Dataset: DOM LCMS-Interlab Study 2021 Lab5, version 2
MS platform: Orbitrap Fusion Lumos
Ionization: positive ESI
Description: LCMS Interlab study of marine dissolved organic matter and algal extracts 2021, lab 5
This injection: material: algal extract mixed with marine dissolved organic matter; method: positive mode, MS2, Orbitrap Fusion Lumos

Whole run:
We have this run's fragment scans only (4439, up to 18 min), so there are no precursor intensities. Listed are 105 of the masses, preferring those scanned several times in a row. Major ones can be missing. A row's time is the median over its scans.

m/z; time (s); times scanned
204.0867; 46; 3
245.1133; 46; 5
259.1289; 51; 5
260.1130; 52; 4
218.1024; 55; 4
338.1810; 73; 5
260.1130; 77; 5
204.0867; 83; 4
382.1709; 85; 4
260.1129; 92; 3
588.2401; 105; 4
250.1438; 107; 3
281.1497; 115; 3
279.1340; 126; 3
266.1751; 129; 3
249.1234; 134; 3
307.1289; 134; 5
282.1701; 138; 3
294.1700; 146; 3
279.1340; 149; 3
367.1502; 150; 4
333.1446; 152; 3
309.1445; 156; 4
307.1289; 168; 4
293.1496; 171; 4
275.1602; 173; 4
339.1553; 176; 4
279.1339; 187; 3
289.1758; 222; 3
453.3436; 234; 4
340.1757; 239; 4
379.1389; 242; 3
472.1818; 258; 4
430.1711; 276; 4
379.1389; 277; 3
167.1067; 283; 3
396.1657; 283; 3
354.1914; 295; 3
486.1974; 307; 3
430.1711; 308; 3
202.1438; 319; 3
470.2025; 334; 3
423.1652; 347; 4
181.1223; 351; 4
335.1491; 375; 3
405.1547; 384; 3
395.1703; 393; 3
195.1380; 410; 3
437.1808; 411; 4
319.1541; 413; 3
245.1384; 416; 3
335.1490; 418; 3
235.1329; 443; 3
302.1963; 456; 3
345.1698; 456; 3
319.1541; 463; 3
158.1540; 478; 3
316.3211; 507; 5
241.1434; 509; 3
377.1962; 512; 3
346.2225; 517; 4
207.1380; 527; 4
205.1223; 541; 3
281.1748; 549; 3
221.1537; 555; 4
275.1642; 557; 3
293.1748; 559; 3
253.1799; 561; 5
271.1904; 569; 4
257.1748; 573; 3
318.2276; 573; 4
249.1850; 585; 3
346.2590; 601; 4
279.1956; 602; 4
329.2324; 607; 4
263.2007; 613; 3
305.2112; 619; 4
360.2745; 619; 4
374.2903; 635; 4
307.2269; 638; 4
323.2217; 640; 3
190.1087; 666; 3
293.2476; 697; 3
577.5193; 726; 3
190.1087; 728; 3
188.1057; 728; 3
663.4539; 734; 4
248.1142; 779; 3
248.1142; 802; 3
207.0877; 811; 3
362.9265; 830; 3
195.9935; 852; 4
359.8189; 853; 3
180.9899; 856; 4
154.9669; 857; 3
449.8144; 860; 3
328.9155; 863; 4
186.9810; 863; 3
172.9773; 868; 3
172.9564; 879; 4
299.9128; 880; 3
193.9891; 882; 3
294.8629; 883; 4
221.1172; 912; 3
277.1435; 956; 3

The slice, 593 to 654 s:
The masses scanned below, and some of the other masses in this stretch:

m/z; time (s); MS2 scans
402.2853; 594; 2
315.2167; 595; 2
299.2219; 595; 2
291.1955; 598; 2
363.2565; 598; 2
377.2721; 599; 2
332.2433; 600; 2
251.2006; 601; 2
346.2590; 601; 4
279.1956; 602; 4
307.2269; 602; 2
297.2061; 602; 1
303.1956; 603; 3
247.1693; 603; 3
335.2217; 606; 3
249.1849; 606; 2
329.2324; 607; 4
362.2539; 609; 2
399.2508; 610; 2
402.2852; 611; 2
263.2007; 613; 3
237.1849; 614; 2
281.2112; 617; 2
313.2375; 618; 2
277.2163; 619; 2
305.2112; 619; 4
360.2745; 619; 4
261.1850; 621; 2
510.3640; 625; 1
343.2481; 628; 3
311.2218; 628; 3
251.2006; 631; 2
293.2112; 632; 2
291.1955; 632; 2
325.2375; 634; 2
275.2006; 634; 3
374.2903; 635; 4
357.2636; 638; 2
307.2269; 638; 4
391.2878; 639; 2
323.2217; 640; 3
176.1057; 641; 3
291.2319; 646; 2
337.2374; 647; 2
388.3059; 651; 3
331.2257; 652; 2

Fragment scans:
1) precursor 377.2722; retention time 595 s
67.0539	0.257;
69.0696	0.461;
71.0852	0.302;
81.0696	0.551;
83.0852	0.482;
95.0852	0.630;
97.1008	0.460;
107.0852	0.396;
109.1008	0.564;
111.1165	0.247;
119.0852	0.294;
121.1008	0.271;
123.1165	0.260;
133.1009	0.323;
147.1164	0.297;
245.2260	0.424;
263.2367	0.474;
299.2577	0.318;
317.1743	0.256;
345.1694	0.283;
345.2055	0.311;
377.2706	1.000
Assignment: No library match. Ranked ion formulas (unconfirmed): C20H41O4S+, score 0.77. The first would be C20H40O4S as [M+H]+. Assuming C20H41O4S+: assigned product ions: 299.2577 C18H35O3+, 263.2367 C18H31O+, 245.2260 C18H29+, 147.1164 C11H15+, 133.1009 C10H13+, 123.1165 C9H15+, 121.1008 C9H13+, 119.0852 C9H11+, 111.1165 C8H15+, 109.1008 C8H13+, 107.0852 C8H11+, 97.1008 C7H13+, 95.0852 C7H11+, 83.0852 C6H11+, 81.0696 C6H9+, 71.0852 C5H11+, 69.0696 C5H9+, 67.0539 C5H7+.

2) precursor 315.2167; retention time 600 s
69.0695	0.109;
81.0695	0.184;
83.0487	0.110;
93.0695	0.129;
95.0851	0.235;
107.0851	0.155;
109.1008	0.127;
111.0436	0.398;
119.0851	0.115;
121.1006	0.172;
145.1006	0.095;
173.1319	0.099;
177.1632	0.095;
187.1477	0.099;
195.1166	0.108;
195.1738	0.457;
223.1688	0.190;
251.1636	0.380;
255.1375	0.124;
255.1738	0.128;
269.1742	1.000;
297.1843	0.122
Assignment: Ion C17H31O5+, likely [M+H]+ of C17H30O5; structure open. (p = 0.86).
Peak assignments: m/z 269.1742 C15H25O4+ (loss of C2H6O) | m/z 251.1636 C15H23O3+ | m/z 223.1688 C14H23O2+ (loss of C3H8O3) | m/z 195.1738 C13H23O+ (loss of C4H8O4) | m/z 187.1477 C14H19+ | m/z 177.1632 C13H21+ (loss of C4H10O5) | m/z 173.1319 C13H17+ | m/z 145.1006 C11H13+ | m/z 121.1006 C9H13+ (loss of C8H18O5) | m/z 119.0851 C9H11+ | m/z 111.0436 C6H7O2+ | m/z 109.1008 C8H13+ | m/z 107.0851 C8H11+ | m/z 95.0851 C7H11+ | m/z 93.0695 C7H9+ | m/z 83.0487 C5H7O+ | m/z 81.0695 C6H9+ | m/z 69.0695 C5H9+

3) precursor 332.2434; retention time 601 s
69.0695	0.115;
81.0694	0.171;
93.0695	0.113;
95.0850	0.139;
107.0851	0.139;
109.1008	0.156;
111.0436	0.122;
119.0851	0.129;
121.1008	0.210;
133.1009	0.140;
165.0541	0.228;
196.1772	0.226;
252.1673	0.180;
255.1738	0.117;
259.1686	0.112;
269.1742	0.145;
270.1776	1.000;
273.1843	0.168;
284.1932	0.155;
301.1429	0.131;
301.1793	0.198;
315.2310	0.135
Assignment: Elutes with scan 2, and together they fit one molecule, C17H30O5, as [M+H]+ there and [M+NH4]+ here. The ion is then C17H34NO5+.

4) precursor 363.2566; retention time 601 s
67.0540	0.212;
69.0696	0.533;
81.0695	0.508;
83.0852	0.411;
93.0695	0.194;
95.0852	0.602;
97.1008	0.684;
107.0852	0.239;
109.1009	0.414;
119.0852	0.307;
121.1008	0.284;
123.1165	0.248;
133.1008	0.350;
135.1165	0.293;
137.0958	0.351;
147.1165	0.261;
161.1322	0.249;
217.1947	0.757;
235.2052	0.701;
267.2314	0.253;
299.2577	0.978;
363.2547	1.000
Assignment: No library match. Ranked ion formulas (unconfirmed): C19H39O4S+, score 0.64. The first would be C19H38O4S as [M+H]+. Assuming C19H39O4S+: assigned product ions: 299.2577 C18H35O3+, 267.2314 C17H31O2+, 235.2052 C16H27O+, 217.1947 C16H25+, 161.1322 C12H17+, 147.1165 C11H15+, 137.0958 C9H13O+, 135.1165 C10H15+, 133.1008 C10H13+, 123.1165 C9H15+, 121.1008 C9H13+, 119.0852 C9H11+, 109.1009 C8H13+, 107.0852 C8H11+, 97.1008 C7H13+, 95.0852 C7H11+, 93.0695 C7H9+, 83.0852 C6H11+, 81.0695 C6H9+, 69.0696 C5H9+, 67.0540 C5H7+.

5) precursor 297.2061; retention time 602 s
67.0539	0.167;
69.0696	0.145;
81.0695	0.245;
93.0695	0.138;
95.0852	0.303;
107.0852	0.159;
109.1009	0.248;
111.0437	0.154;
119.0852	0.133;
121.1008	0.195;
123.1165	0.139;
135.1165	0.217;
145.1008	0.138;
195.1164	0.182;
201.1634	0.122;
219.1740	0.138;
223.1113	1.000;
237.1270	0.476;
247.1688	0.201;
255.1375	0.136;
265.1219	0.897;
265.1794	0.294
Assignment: The ion is C17H29O4+. A better scan would help confirm this. (p = 0.96).
Peak assignments: m/z 265.1794 C16H25O3+ (loss of CH4O) | m/z 247.1688 C16H23O2+ | m/z 219.1740 C15H23O+ (loss of C2H6O3) | m/z 201.1634 C15H21+ | m/z 195.1164 C15H15+ | m/z 145.1008 C11H13+ | m/z 135.1165 C10H15+ (loss of C7H14O4) | m/z 123.1165 C9H15+ (loss of C8H14O4) | m/z 121.1008 C9H13+ (loss of C8H16O4) | m/z 119.0852 C9H11+ (loss of C8H18O4) | m/z 111.0437 C6H7O2+ (loss of C11H22O2) | m/z 109.1009 C8H13+ (loss of C9H16O4) | m/z 107.0852 C8H11+ (loss of C9H18O4) | m/z 95.0852 C7H11+ | m/z 93.0695 C7H9+ | m/z 81.0695 C6H9+ | m/z 69.0696 C5H9+ | m/z 67.0539 C5H7+

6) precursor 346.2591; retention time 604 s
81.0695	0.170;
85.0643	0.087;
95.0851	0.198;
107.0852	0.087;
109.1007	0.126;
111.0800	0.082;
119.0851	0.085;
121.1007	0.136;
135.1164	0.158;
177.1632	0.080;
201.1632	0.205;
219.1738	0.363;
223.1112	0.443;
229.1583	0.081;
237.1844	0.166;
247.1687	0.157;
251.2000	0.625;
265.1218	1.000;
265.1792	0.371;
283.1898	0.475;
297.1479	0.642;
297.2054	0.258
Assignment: Ion C18H36NO5+, likely [M+NH4]+ of C18H32O5; structure open. (p = 0.97).
Peak assignments: m/z 297.2054 C17H29O4+ | m/z 283.1898 C16H27O4+ | m/z 265.1792 C16H25O3+ | m/z 251.2000 C16H27O2+ | m/z 247.1687 C16H23O2+ | m/z 237.1844 C15H25O2+ | m/z 229.1583 C16H21O+ | m/z 219.1738 C15H23O+ | m/z 201.1632 C15H21+ | m/z 177.1632 C13H21+ | m/z 135.1164 C10H15+ | m/z 121.1007 C9H13+ | m/z 119.0851 C9H11+ | m/z 111.0800 C7H11O+ | m/z 109.1007 C8H13+ | m/z 107.0852 C8H11+ | m/z 95.0851 C7H11+ | m/z 85.0643 C5H9O+ | m/z 81.0695 C6H9+

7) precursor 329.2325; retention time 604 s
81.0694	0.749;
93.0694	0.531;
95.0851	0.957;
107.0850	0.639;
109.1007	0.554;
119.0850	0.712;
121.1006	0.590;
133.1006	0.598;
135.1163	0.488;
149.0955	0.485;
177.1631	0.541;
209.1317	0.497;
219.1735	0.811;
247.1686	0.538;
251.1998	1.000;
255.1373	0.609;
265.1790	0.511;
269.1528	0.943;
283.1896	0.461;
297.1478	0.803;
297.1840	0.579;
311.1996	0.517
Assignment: Ion C18H33O5+, likely [M+H]+ of C18H32O5; structure open. (p = 0.85).
Peak assignments: m/z 283.1896 C16H27O4+ (loss of C2H6O) | m/z 265.1790 C16H25O3+ | m/z 251.1998 C16H27O2+ (loss of C2H6O3) | m/z 247.1686 C16H23O2+ | m/z 219.1735 C15H23O+ | m/z 177.1631 C13H21+ (loss of C5H12O5) | m/z 149.0955 C10H13O+ | m/z 135.1163 C10H15+ (loss of C8H18O5) | m/z 133.1006 C10H13+ | m/z 121.1006 C9H13+ | m/z 119.0850 C9H11+ | m/z 109.1007 C8H13+ | m/z 107.0850 C8H11+ | m/z 95.0851 C7H11+ | m/z 93.0694 C7H9+ | m/z 81.0694 C6H9+

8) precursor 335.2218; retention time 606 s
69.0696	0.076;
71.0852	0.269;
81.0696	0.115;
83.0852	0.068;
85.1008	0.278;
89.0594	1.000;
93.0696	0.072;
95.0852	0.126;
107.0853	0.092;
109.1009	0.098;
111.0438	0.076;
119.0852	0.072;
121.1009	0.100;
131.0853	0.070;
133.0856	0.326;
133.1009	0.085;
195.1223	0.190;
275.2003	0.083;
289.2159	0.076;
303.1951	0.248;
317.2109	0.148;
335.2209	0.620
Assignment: The ion is C20H31O4+. A better scan would help confirm this. (p = 0.94).
Peak assignments: m/z 335.2209 C20H31O4+ precursor | m/z 317.2109 C20H29O3+ (loss of H2O) | m/z 303.1951 C19H27O3+ (loss of CH4O) | m/z 289.2159 C19H29O2+ (loss of CH2O2) | m/z 275.2003 C18H27O2+ (loss of C2H4O2) | m/z 133.1009 C10H13+ | m/z 131.0853 C10H11+ | m/z 121.1009 C9H13+ | m/z 119.0852 C9H11+ | m/z 111.0438 C6H7O2+ | m/z 109.1009 C8H13+ | m/z 107.0853 C8H11+ | m/z 95.0852 C7H11+ | m/z 93.0696 C7H9+ | m/z 85.1008 C6H13+ | m/z 83.0852 C6H11+ | m/z 81.0696 C6H9+ | m/z 71.0852 C5H11+ | m/z 69.0696 C5H9+

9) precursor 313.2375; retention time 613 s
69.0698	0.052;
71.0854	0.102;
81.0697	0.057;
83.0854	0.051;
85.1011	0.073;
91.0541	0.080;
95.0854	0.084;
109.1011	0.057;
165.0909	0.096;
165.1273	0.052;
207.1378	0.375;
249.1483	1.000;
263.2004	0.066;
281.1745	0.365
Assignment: The ion is C18H33O4+. A better scan would help confirm this. Some main peaks are unassigned, so the spectrum may be mixed.

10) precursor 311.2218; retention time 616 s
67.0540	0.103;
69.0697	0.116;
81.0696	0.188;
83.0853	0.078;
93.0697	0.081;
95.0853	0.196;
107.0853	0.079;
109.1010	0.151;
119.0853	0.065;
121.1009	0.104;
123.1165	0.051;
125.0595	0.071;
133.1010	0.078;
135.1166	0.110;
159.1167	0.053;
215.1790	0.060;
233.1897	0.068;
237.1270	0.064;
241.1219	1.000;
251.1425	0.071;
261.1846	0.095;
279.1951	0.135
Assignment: The ion is C18H31O4+. (p = 1.00).
Peak assignments: m/z 279.1951 C17H27O3+ (loss of CH4O) | m/z 261.1846 C17H25O2+ | m/z 233.1897 C16H25O+ (loss of C2H6O3) | m/z 215.1790 C16H23+ | m/z 159.1167 C12H15+ | m/z 135.1166 C10H15+ (loss of C8H16O4) | m/z 133.1010 C10H13+ (loss of C8H18O4) | m/z 125.0595 C7H9O2+ (loss of C11H22O2) | m/z 123.1165 C9H15+ (loss of C9H16O4) | m/z 121.1009 C9H13+ (loss of C9H18O4) | m/z 119.0853 C9H11+ (loss of C9H20O4) | m/z 109.1010 C8H13+ | m/z 107.0853 C8H11+ | m/z 95.0853 C7H11+ | m/z 93.0697 C7H9+ | m/z 83.0853 C6H11+ | m/z 81.0696 C6H9+ | m/z 69.0697 C5H9+ | m/z 67.0540 C5H7+

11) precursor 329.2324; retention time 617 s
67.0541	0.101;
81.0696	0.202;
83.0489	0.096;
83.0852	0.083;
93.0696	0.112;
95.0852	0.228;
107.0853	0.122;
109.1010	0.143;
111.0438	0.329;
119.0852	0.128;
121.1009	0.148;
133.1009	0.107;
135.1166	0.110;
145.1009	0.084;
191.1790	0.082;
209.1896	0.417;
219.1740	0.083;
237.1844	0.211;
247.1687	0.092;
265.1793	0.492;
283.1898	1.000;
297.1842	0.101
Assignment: Ion C18H33O5+, likely [M+H]+ of C18H32O5; structure open. (p = 0.86).
Peak assignments: m/z 283.1898 C16H27O4+ (loss of C2H6O) | m/z 265.1793 C16H25O3+ | m/z 247.1687 C16H23O2+ | m/z 237.1844 C15H25O2+ (loss of C3H8O3) | m/z 219.1740 C15H23O+ | m/z 209.1896 C14H25O+ (loss of C4H8O4) | m/z 191.1790 C14H23+ (loss of C4H10O5) | m/z 145.1009 C11H13+ | m/z 135.1166 C10H15+ (loss of C8H18O5) | m/z 133.1009 C10H13+ | m/z 121.1009 C9H13+ | m/z 119.0852 C9H11+ | m/z 111.0438 C6H7O2+ | m/z 109.1010 C8H13+ | m/z 107.0853 C8H11+ | m/z 95.0852 C7H11+ | m/z 93.0696 C7H9+ | m/z 83.0852 C6H11+ | m/z 83.0489 C5H7O+ | m/z 81.0696 C6H9+ | m/z 67.0541 C5H7+

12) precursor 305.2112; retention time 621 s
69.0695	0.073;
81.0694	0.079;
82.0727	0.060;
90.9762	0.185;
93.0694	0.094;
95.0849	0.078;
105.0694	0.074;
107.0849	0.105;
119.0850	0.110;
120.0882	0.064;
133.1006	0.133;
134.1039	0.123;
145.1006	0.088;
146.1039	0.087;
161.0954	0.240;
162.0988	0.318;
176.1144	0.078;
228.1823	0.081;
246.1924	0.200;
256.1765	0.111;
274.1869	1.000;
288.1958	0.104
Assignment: The ion is C19H29O3+. A better scan would help confirm this. Some main peaks are unassigned, so the spectrum may be mixed.

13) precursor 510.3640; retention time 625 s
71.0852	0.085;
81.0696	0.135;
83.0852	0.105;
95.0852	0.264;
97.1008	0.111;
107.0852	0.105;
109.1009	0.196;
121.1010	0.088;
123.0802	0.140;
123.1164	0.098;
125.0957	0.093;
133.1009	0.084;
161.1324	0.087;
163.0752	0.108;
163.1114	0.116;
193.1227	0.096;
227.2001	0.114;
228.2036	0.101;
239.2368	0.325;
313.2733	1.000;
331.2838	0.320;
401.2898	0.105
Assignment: Ion formula probably C25H52NO9+. (p = 0.58).
Peak assignments: m/z 401.2898 C22H41O6+ | m/z 331.2838 C19H39O4+ (loss of C6H13NO5) | m/z 313.2733 C19H37O3+ (loss of C6H15NO6) | m/z 239.2368 C16H31O+ | m/z 227.2001 C14H27O2+ | m/z 193.1227 C12H17O2+ | m/z 163.1114 C11H15O+ | m/z 163.0752 C10H11O2+ | m/z 161.1324 C12H17+ | m/z 133.1009 C10H13+ | m/z 125.0957 C8H13O+ | m/z 123.1164 C9H15+ | m/z 123.0802 C8H11O+ | m/z 121.1010 C9H13+ | m/z 109.1009 C8H13+ | m/z 107.0852 C8H11+ | m/z 97.1008 C7H13+ | m/z 95.0852 C7H11+ | m/z 83.0852 C6H11+ | m/z 81.0696 C6H9+ | m/z 71.0852 C5H11+

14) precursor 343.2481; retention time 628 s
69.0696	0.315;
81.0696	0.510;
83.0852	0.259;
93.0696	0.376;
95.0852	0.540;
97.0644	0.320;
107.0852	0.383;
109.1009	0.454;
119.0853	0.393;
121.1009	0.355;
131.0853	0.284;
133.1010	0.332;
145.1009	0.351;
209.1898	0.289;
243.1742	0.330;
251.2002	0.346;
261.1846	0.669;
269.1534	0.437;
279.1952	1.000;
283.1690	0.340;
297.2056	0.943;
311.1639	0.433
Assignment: Ion C19H35O5+, likely [M+H]+ of C19H34O5; structure open. (p = 0.88).
Peak assignments: m/z 297.2056 C17H29O4+ (loss of C2H6O) | m/z 279.1952 C17H27O3+ | m/z 261.1846 C17H25O2+ | m/z 251.2002 C16H27O2+ (loss of C3H8O3) | m/z 243.1742 C17H23O+ | m/z 209.1898 C14H25O+ (loss of C5H10O4) | m/z 145.1009 C11H13+ | m/z 133.1010 C10H13+ | m/z 131.0853 C10H11+ | m/z 121.1009 C9H13+ | m/z 119.0853 C9H11+ | m/z 109.1009 C8H13+ | m/z 107.0852 C8H11+ | m/z 97.0644 C6H9O+ | m/z 95.0852 C7H11+ | m/z 93.0696 C7H9+ | m/z 83.0852 C6H11+ | m/z 81.0696 C6H9+ | m/z 69.0696 C5H9+

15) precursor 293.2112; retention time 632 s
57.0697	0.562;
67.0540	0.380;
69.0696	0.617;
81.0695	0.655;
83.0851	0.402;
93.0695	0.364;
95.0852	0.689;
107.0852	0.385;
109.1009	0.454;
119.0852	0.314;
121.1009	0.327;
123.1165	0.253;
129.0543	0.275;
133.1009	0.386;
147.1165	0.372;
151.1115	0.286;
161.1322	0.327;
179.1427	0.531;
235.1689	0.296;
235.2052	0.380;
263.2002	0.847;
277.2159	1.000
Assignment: The ion is C18H29O3+. (p = 1.00).
Peak assignments: m/z 263.2002 C17H27O2+ (loss of CH2O) | m/z 235.2052 C16H27O+ (loss of C2H2O2) | m/z 235.1689 C15H23O2+ (loss of C3H6O) | m/z 179.1427 C12H19O+ (loss of C6H10O2) | m/z 161.1322 C12H17+ (loss of C6H12O3) | m/z 151.1115 C10H15O+ (loss of C8H14O2) | m/z 147.1165 C11H15+ (loss of C7H14O3) | m/z 133.1009 C10H13+ (loss of C8H16O3) | m/z 129.0543 C6H9O3+ (loss of C12H20) | m/z 123.1165 C9H15+ (loss of C9H14O3) | m/z 121.1009 C9H13+ (loss of C9H16O3) | m/z 119.0852 C9H11+ (loss of C9H18O3) | m/z 109.1009 C8H13+ (loss of C10H16O3) | m/z 107.0852 C8H11+ (loss of C10H18O3) | m/z 95.0852 C7H11+ (loss of C11H18O3) | m/z 93.0695 C7H9+ | m/z 83.0851 C6H11+ | m/z 81.0695 C6H9+ | m/z 69.0696 C5H9+ | m/z 67.0540 C5H7+ | m/z 57.0697 C4H9+

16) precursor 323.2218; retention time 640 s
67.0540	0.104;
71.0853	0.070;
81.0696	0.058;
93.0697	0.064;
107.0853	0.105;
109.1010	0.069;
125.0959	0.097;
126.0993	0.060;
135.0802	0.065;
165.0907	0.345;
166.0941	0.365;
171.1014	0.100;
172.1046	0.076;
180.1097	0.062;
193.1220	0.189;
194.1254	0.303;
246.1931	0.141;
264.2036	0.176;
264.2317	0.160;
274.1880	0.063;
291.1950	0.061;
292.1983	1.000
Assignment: The ion is C19H31O4+. A better scan would help confirm this. Some main peaks are unassigned, so the spectrum may be mixed.

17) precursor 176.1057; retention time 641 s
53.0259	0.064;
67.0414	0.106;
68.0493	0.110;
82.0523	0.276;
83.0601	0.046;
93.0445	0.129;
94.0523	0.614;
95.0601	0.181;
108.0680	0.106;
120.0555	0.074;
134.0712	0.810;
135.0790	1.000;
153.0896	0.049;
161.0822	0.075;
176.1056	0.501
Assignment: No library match. No confident formula. Low-mass fragments fit 161.0822 C8H9N4+, 134.0712 C7H8N3+, 120.0555 C6H6N3+, 68.0493 C4H6N+.

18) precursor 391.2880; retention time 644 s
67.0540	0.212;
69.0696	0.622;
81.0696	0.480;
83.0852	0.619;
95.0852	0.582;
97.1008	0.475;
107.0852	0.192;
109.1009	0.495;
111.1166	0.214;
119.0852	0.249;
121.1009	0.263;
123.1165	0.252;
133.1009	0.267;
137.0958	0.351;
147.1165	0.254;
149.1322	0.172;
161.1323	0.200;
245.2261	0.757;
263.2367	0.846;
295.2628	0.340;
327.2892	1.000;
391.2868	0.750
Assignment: Ion formula probably C20H40NO6+. What was isolated is the M+1 isotope of that ion. (p = 0.66)

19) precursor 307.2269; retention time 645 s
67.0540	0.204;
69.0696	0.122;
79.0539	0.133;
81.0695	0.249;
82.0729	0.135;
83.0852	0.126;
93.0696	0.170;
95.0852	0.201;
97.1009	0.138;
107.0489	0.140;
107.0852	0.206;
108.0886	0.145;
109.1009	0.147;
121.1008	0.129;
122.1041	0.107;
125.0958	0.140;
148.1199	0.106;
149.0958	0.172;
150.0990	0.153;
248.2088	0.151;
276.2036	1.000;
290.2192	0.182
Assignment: The ion is C19H31O3+. (p = 0.96).
Peak assignments: m/z 149.0958 C10H13O+ (loss of C9H18O2) | m/z 125.0958 C8H13O+ (loss of C11H18O2) | m/z 121.1008 C9H13+ (loss of C10H18O3) | m/z 109.1009 C8H13+ (loss of C11H18O3) | m/z 107.0852 C8H11+ | m/z 107.0489 C7H7O+ | m/z 97.1009 C7H13+ | m/z 95.0852 C7H11+ | m/z 93.0696 C7H9+ | m/z 83.0852 C6H11+ | m/z 81.0695 C6H9+ | m/z 79.0539 C6H7+ | m/z 69.0696 C5H9+ | m/z 67.0540 C5H7+

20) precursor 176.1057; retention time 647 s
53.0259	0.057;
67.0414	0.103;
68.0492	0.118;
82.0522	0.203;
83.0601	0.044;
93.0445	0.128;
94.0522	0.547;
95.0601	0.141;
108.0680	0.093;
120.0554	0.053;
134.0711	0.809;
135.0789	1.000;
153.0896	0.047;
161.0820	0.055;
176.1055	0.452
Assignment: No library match. No confident formula. Low-mass fragments fit 161.0820 C8H9N4+, 134.0711 C7H8N3+, 120.0554 C6H6N3+, 68.0492 C4H6N+.

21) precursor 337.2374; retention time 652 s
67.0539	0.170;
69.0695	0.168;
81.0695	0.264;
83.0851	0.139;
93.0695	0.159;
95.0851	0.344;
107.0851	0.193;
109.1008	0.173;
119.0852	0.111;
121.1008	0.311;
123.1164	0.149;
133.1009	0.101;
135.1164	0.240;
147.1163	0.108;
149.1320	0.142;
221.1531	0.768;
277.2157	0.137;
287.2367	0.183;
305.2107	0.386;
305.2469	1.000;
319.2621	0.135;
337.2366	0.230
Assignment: Ion C20H33O4+, likely [M+H]+ of C20H32O4; structure open. (p = 0.75).
Peak assignments: m/z 337.2366 C20H33O4+ precursor | m/z 305.2107 C19H29O3+ (loss of CH4O) | m/z 277.2157 C18H29O2+ (loss of C2H4O2) | m/z 221.1531 C14H21O2+ (loss of C6H12O2) | m/z 149.1320 C11H17+ (loss of C9H16O4) | m/z 147.1163 C11H15+ (loss of C9H18O4) | m/z 135.1164 C10H15+ | m/z 133.1009 C10H13+ | m/z 123.1164 C9H15+ | m/z 121.1008 C9H13+ | m/z 119.0852 C9H11+ | m/z 109.1008 C8H13+ | m/z 107.0851 C8H11+ | m/z 95.0851 C7H11+ | m/z 93.0695 C7H9+ | m/z 83.0851 C6H11+ | m/z 81.0695 C6H9+ | m/z 69.0695 C5H9+ | m/z 67.0539 C5H7+

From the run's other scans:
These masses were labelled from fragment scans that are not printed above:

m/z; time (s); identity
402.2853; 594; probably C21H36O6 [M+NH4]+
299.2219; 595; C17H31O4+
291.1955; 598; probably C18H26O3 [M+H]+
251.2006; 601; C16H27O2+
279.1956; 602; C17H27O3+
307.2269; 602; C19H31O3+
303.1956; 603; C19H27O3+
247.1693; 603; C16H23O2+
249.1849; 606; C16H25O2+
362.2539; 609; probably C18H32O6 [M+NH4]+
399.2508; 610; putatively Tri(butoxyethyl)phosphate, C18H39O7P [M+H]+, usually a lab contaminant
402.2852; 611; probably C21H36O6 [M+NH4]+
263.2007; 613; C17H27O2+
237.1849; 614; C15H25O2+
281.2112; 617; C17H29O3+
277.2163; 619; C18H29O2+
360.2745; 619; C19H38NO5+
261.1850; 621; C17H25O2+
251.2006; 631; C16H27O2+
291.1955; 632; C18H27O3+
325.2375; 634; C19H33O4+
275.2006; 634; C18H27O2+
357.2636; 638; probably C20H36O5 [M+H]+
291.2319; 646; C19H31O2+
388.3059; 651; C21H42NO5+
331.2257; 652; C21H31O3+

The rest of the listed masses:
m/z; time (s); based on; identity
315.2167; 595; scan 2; probably C17H30O5 [M+H]+
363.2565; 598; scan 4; unknown
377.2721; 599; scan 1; unknown
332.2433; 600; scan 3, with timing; probably [M+NH4]+ of the molecule that gives 315.2167 (C17H30O5)
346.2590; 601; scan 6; probably C18H32O5 [M+NH4]+
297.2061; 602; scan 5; probably C17H29O4+
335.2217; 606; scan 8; probably C20H31O4+
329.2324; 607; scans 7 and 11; probably C18H32O5 [M+H]+
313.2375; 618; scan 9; probably C18H33O4+ (the spectrum may be mixed)
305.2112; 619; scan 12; probably C19H29O3+ (the spectrum may be mixed)
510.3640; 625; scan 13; tentatively C25H52NO9+
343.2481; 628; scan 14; probably C19H34O5 [M+H]+
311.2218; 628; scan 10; C18H31O4+
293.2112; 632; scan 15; C18H29O3+
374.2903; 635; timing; probably [M+NH4]+ of the molecule that gives 357.2636 (C20H36O5)
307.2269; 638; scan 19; C19H31O3+
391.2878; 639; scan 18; perhaps an isotope peak of C20H40NO6+
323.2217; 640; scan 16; probably C19H31O4+ (the spectrum may be mixed)
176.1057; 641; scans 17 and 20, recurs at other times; unknown (perhaps background, or a peak's tail)
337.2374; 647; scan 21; probably C20H32O4 [M+H]+

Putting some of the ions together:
- At 595 s, 2 masses probably come from one molecule, C17H30O5: 315.2167 [M+H]+ and 332.2433 [M+NH4]+.
- At 638 s, 2 masses probably come from one molecule, C20H36O5: 357.2636 [M+H]+ and 374.2903 [M+NH4]+.